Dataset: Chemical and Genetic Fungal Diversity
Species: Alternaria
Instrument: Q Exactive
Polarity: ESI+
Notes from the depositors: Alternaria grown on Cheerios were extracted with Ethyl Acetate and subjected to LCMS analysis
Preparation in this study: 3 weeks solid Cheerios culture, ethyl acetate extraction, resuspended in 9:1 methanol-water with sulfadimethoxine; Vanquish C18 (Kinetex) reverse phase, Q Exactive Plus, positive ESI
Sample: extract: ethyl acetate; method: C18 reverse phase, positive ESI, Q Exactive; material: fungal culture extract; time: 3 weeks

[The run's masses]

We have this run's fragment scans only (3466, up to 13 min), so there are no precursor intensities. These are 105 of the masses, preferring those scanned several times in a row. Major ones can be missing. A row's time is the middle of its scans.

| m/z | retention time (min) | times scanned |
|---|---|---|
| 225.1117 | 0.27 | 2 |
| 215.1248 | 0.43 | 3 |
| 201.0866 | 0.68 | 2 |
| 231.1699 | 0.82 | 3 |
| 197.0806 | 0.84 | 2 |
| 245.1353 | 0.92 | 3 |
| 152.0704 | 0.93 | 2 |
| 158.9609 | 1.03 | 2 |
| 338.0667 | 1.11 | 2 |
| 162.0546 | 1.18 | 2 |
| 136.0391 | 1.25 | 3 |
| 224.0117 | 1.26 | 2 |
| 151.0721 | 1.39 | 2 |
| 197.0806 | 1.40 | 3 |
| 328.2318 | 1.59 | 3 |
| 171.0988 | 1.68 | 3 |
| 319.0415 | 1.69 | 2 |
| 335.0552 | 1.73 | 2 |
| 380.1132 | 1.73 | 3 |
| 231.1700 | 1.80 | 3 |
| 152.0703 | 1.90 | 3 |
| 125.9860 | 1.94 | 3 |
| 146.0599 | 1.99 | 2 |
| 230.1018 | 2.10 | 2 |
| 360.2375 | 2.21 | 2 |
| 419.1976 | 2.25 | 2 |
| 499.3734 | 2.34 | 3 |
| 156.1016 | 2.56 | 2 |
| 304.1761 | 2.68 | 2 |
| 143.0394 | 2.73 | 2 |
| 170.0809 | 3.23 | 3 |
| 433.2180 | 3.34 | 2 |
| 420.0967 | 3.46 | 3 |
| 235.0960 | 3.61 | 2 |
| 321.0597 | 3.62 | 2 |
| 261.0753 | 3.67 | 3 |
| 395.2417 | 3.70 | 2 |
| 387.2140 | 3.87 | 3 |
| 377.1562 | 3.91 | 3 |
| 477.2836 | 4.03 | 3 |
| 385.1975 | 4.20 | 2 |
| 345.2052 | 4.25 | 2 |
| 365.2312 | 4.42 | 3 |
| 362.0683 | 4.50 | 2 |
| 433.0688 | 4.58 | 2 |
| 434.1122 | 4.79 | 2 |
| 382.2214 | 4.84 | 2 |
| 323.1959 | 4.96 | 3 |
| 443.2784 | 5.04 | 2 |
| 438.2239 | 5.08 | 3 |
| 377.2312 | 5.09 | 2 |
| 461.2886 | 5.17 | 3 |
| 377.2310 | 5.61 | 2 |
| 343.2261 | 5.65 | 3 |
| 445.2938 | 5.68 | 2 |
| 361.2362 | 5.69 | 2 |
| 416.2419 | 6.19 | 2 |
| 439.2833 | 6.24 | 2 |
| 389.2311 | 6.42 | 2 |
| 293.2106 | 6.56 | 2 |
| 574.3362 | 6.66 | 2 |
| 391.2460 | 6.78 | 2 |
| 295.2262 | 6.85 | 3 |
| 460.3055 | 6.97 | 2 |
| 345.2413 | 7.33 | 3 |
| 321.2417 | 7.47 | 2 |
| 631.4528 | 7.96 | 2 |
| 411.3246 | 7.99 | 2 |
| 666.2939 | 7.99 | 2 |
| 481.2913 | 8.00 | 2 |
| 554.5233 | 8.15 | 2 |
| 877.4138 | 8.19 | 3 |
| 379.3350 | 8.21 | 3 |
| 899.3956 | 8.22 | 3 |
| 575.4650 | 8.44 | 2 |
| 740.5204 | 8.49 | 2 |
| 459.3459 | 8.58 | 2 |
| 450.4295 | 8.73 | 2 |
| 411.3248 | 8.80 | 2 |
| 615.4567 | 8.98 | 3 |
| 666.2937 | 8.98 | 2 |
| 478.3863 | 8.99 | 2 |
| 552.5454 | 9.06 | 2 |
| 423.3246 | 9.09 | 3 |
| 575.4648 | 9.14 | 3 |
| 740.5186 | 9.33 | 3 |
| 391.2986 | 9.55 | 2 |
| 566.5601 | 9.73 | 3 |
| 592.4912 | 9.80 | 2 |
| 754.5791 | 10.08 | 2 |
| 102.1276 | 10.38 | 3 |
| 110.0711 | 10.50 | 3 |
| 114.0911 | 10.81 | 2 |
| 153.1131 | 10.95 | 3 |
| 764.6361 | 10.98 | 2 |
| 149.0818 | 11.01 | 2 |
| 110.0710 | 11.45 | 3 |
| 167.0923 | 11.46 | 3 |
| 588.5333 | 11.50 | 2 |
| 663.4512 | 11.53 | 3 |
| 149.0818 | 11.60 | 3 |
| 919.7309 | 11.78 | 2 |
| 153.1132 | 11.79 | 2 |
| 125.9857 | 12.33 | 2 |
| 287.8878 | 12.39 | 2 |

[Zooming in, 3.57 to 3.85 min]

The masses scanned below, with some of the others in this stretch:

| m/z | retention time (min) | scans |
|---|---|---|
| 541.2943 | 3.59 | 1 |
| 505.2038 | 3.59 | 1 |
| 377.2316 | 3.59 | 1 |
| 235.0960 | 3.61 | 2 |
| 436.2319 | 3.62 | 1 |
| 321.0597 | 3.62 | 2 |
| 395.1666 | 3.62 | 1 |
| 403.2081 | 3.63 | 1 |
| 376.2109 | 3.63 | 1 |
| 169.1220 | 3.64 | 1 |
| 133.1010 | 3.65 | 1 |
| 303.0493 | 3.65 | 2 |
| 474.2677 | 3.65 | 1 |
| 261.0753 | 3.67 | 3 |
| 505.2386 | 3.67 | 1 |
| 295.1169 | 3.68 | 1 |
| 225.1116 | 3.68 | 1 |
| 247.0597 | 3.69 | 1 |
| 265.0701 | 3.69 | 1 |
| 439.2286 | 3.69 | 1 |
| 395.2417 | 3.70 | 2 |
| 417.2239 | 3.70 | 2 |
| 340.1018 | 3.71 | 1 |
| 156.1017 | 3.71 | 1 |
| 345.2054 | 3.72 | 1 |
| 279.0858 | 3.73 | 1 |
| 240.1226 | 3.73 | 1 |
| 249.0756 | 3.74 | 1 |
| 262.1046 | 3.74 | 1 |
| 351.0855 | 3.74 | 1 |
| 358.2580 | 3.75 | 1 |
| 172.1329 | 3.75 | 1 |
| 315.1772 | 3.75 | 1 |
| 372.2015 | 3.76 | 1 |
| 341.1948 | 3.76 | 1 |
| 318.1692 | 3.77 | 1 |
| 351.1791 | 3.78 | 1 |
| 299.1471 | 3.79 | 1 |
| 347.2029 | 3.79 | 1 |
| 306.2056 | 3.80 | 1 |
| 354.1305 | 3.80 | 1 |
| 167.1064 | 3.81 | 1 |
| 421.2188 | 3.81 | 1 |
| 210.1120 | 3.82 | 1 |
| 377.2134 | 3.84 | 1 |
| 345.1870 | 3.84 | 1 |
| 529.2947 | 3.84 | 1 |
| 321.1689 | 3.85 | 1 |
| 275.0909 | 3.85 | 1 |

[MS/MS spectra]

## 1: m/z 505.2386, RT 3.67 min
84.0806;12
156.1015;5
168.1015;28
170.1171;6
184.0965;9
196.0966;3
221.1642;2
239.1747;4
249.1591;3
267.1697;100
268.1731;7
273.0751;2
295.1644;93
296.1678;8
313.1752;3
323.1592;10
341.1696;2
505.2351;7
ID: Ranked ion formulas (unconfirmed): C23H41N2O6S2+ 0.57. If right, neutral C23H40N2O6S2, [M+H]+. Under C23H41N2O6S2+: fragment formulas: 295.1644 C15H23N2O4+, 267.1697 C14H23N2O3+, 168.1015 C9H14NO2+. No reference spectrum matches.

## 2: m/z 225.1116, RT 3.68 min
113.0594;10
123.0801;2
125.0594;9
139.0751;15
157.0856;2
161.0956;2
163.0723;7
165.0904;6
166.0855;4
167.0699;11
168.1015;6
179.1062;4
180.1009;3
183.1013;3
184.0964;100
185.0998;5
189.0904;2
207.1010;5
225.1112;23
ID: C12H17O4+; most likely C12H16O4 as [M+H]+. No structure assigned. Much of the strong signal is not assigned to this ion.

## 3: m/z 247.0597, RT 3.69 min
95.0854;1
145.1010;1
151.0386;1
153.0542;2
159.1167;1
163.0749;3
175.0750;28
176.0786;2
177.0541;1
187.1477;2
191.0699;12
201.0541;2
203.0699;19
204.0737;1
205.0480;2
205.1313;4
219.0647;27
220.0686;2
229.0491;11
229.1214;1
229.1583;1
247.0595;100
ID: Assigned product ions: 229.0491 C13H9O4+, 219.0647 C12H11O4+, 203.0699 C12H11O3+, 191.0699 C11H11O3+, 175.0750 C11H11O2+, 163.0749 C10H11O2+. Composition C13H11O5+; not identified further. Confidence 1.00.

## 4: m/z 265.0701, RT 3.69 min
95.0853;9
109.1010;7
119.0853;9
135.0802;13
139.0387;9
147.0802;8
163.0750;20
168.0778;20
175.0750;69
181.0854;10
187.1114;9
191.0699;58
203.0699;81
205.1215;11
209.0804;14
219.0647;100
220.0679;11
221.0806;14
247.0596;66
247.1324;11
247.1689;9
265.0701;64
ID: Peaks explained: 219.0647 C12H11O4+, 203.0699 C12H11O3+, 175.0750 C11H11O2+. C13H13O6+; most likely C13H12O6 as [M+H]+. No structure assigned. Confidence 0.91.
Possible structures for C13H12O6 [M+H]+ (probability): COc1cc(O)c2c(c1)C1OC(=O)CC1(C)OC2=O (0.26); not listed (0.74)

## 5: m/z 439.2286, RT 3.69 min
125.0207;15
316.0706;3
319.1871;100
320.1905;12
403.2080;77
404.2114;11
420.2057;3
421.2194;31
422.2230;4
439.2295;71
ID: C21H36NaO8+; most likely C21H36O8 as [M+Na]+. No structure assigned. Confidence 0.95.
Possible structures for C21H36O8 [M+Na]+ (probability): CC1CC2(CO2)C(O)C(C)C(O)C(C)C(=O)OC(C(C)O)C(C)C(O)C(C)C1=O (0.12); CCC1OC(=O)C(C)C(O)C(C)C(=O)C(C)(O)CC(C)C(=O)C(C)C(O)C1(C)O (in silico) (0.04); not listed (0.84)

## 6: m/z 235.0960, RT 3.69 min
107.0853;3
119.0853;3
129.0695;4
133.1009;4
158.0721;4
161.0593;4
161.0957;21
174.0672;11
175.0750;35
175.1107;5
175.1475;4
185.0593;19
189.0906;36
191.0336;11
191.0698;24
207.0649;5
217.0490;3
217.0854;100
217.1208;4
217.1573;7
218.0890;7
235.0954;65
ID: Assigned ions: 217.0854 C13H13O3+, 191.0698 C11H11O3+, 189.0906 C12H13O2+, 175.0750 C11H11O2+. C13H15O4+; most likely C13H14O4 as [M+H]+. No structure assigned. Confidence 0.83.

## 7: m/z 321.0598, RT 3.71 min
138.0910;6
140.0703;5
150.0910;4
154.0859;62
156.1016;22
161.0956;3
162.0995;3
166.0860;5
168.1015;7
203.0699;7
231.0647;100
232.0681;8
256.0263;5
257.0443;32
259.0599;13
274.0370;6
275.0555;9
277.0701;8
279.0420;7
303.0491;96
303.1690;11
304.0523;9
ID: Precursor loses H2O to 303.0491, CH2O2 + H2O to 257.0443. Assigned product ions: 303.0491 C15H11O7+, 257.0443 C14H9O5+, 231.0647 C13H11O4+. Tentatively alternarian acid, COc1cc(O)c(C(=O)O)c(-c2c(C)cc(C(=O)O)oc2=O)c1 or a related isomer (C15H12O8, [M+H]+). Confidence 0.51.

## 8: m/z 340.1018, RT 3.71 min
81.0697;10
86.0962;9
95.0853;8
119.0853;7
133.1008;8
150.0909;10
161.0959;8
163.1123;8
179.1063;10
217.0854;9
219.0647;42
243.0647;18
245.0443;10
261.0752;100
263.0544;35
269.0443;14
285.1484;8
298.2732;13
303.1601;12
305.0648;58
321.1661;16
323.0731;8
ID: Assigned product ions: 305.0648 C15H13O7+, 269.0443 C15H9O5+, 263.0544 C13H11O6+, 261.0752 C14H13O5+, 243.0647 C14H11O4+, 219.0647 C12H11O4+. C15H18NO8+; most likely C15H14O8 as [M+NH4]+. No structure assigned. Confidence 0.97.
Possible structures for C15H14O8 [M+NH4]+ (probability): COc1cc(O)c(C(=O)O)c(C2=CC(=O)OC2(C)CC(=O)O)c1 (0.08); COc1cc(O)c2c(c1)C1(CC(=O)O)OC(=O)CC1(C)OC2=O (0.05); not listed (0.87)

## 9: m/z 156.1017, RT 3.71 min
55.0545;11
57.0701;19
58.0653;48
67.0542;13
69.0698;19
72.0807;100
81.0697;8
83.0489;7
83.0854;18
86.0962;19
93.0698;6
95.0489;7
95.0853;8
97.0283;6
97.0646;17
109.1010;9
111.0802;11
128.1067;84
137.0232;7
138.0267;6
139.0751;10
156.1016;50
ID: Assigned product ions: 128.1067 C7H14NO+, 72.0807 C4H10N+. Composition C8H14NO2+; not identified further. Confidence 1.00.

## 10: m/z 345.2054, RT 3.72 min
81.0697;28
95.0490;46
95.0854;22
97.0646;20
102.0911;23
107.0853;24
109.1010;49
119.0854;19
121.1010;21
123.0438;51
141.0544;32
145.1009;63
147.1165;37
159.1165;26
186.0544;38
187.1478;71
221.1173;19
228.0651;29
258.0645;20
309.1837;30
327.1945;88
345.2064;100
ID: Peaks explained: 327.1945 C21H27O3+, 187.1478 C14H19+, 145.1009 C11H13+. Composition C21H29O4+; not identified further. Confidence 1.00.

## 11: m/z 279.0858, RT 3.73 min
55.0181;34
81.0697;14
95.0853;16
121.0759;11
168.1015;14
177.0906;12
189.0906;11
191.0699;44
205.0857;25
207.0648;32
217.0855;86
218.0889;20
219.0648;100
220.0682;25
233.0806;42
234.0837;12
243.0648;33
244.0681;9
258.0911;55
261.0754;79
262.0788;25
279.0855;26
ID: Assigned ions: 261.0754 C14H13O5+, 233.0806 C13H13O4+, 219.0648 C12H11O4+, 217.0855 C13H13O3+, 191.0699 C11H11O3+, 55.0181 C3H3O+. C14H15O6+; most likely C14H14O6 as [M+H]+. No structure assigned. Confidence 0.82.

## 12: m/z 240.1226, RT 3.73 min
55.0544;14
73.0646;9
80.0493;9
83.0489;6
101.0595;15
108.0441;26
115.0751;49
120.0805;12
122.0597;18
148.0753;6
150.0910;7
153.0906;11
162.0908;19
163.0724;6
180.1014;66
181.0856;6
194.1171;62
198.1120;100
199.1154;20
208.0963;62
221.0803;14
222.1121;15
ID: Assigned product ions: 198.1120 C10H16NO3+, 180.1014 C10H14NO2+. C12H18NO4+; most likely C12H17NO4 as [M+H]+. No structure assigned. Confidence 0.97.

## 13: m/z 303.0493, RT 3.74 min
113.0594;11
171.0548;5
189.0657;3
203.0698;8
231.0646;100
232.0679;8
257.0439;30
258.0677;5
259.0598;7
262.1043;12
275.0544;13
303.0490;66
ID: Elutes with scan 7, and together they fit one molecule, C15H12O8, as [M+H]+ there and [M+H-H2O]+ here. That would make the ion C15H11O7+.

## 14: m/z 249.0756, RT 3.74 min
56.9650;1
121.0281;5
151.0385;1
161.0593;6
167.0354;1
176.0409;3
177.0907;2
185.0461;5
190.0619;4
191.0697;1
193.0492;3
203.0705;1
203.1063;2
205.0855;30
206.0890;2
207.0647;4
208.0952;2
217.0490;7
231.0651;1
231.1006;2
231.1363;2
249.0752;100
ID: Precursor loses CH4O to 217.0490, C2H2O to 207.0647, CO2 to 205.0855. Fragment formulas: 217.0490 C12H9O4+, 205.0855 C12H13O3+, 161.0593 C10H9O2+, 121.0281 C7H5O2+. C13H13O5+; most likely C13H12O5 as [M+H]+. No structure assigned. Confidence 0.87.

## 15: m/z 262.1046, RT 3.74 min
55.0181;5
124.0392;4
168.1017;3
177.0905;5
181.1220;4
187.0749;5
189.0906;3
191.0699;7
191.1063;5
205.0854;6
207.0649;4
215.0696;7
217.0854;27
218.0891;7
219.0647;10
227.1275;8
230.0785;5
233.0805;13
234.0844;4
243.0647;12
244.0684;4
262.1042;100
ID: Elutes with scan 12, and together they fit one molecule, C12H17NO4, as [M+H]+ there and [M+Na]+ here. That would make the ion C12H17NNaO4+.

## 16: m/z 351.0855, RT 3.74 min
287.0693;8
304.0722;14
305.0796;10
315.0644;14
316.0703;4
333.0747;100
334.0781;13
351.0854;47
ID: Assigned product ions: 333.0747 C20H13O5+, 315.0644 C20H11O4+. Composition C20H15O6+; not identified further. Confidence 1.00.

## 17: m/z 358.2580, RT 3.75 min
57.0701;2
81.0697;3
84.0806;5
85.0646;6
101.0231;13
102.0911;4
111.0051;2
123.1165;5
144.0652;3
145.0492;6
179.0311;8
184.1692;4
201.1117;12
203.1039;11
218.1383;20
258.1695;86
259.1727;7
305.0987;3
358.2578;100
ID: Assigned product ions: 258.1695 C13H24NO4+, 218.1383 C10H20NO4+, 101.0231 C4H5O3+. C19H36NO5+; most likely C19H35NO5 as [M+H]+. No structure assigned. Confidence 0.98.
Possible structures for C19H35NO5 [M+H]+ (probability): CCCCOC(=O)CCC(=O)OCCN1C(C)(C)CC(O)CC1(C)C (in silico) (0.20); CC(C)COC(=O)CCC(=O)OCCN1C(C)(C)CC(O)CC1(C)C (in silico) (0.03); not listed (0.77)

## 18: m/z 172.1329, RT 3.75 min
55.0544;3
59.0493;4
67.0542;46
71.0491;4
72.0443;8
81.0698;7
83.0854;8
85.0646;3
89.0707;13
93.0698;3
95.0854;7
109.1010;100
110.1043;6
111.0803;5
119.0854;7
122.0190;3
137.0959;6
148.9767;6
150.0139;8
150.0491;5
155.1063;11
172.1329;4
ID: Fragments: 155.1063 C9H15O2+, 109.1010 C8H13+, 95.0854 C7H11+, 83.0854 C6H11+, 81.0698 C6H9+, 67.0542 C5H7+. Composition C9H18NO2+; not identified further. Confidence 1.00.

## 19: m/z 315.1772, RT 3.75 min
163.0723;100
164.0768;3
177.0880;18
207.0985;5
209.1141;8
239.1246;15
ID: Tentative composition C12H23N6O4+. Another ion of the same compound would help confirm this. Confidence 0.85.

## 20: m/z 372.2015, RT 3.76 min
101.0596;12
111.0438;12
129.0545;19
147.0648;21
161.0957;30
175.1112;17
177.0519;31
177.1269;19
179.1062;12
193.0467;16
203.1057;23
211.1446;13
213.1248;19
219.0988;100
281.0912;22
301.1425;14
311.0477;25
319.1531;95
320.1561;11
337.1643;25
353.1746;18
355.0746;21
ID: Precursor loses H2O + NH3 to 337.1643. Peaks explained: 337.1643 C18H25O6+, 319.1531 C18H23O5+, 203.1057 C13H15O2+, 177.1269 C12H17O+, 161.0957 C11H13O+, 147.0648 C6H11O4+. C18H30NO7+; most likely C18H26O7 as [M+NH4]+. No structure assigned. Confidence 0.94.

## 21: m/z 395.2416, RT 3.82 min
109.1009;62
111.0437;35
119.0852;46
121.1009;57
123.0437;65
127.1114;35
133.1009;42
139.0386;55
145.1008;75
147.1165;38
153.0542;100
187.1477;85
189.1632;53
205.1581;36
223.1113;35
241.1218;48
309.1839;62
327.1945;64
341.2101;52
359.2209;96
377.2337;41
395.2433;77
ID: Fragments: 359.2209 C22H31O4+, 327.1945 C21H27O3+, 187.1477 C14H19+, 153.0542 C8H9O3+, 145.1008 C11H13+, 123.0437 C7H7O2+. Composition C22H35O6+; not identified further. Confidence 0.99. Likely class: Prenol lipids.

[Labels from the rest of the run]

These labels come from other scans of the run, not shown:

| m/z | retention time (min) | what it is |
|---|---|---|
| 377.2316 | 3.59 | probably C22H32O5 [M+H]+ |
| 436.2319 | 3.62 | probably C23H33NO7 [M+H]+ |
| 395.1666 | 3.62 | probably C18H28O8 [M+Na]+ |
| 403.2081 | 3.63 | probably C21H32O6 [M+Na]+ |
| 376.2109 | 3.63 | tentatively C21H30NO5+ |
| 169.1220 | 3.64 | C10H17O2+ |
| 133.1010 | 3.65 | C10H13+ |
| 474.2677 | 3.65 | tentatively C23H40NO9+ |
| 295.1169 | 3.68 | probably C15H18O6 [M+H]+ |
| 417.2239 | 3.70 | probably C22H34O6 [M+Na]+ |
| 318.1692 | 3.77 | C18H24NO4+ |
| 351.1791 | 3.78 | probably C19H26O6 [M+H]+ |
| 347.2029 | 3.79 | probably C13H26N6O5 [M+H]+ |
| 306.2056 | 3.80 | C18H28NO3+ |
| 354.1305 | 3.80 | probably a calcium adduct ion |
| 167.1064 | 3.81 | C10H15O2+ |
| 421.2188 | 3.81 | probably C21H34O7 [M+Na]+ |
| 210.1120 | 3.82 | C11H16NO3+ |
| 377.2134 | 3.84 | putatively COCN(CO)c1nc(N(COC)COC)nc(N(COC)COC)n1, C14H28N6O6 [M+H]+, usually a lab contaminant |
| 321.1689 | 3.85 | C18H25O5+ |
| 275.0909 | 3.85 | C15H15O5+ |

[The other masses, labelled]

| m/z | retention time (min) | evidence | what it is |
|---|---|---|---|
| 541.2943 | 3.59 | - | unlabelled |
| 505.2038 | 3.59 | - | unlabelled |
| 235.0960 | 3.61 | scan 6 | probably C13H14O4 [M+H]+ |
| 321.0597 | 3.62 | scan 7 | tentatively alternarian acid or an isomer, C15H12O8 [M+H]+ |
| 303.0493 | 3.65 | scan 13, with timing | probably [M+H-H2O]+ of the molecule that gives 321.0597 (tentatively alternarian acid or an isomer) |
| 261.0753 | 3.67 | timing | probably [M+H-H2O]+ of the molecule that gives 279.0858 (C14H14O6) |
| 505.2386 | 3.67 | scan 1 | unlabelled |
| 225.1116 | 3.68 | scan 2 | probably C12H16O4 [M+H]+ (the spectrum may be mixed) |
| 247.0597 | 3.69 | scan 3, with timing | probably [M+H-H2O]+ of the molecule that gives 265.0701 (C13H12O6) |
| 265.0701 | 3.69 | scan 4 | probably C13H12O6 [M+H]+ |
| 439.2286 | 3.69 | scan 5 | probably C21H36O8 [M+Na]+ |
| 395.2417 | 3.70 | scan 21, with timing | probably [M+H]+ of the molecule that gives 417.2239 (C22H34O6) |
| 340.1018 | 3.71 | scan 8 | probably C15H14O8 [M+NH4]+ |
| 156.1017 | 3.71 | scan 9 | C8H14NO2+ |
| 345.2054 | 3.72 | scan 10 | C21H29O4+ |
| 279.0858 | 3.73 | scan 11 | probably C14H14O6 [M+H]+ |
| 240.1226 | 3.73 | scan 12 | probably C12H17NO4 [M+H]+ |
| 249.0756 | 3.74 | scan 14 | probably C13H12O5 [M+H]+ |
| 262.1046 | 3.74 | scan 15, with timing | probably [M+Na]+ of the molecule that gives 240.1226 (C12H17NO4) |
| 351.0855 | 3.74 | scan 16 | C20H15O6+ |
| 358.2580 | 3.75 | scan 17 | probably C19H35NO5 [M+H]+ |
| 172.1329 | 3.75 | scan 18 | C9H18NO2+ |
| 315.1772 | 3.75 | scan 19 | tentatively C12H23N6O4+ |
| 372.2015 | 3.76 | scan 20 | probably C18H26O7 [M+NH4]+ |
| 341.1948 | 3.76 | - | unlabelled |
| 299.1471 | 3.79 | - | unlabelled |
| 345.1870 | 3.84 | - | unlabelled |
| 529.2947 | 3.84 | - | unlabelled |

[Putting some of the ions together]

- At 3.62 min, 2 masses probably come from one molecule, tentatively alternarian acid or an isomer (C15H12O8): 321.0597 [M+H]+ and 303.0493 [M+H-H2O]+.
- At 3.69 min, 2 masses probably come from one molecule, C13H12O6: 265.0701 [M+H]+ and 247.0597 [M+H-H2O]+.
- At 3.70 min, 2 masses probably come from one molecule, C22H34O6: 417.2239 [M+Na]+ and 395.2417 [M+H]+.
- At 3.73 min, 2 masses probably come from one molecule, C14H14O6: 279.0858 [M+H]+ and 261.0753 [M+H-H2O]+.
- At 3.73 min, 2 masses probably come from one molecule, C12H17NO4: 240.1226 [M+H]+ and 262.1046 [M+Na]+.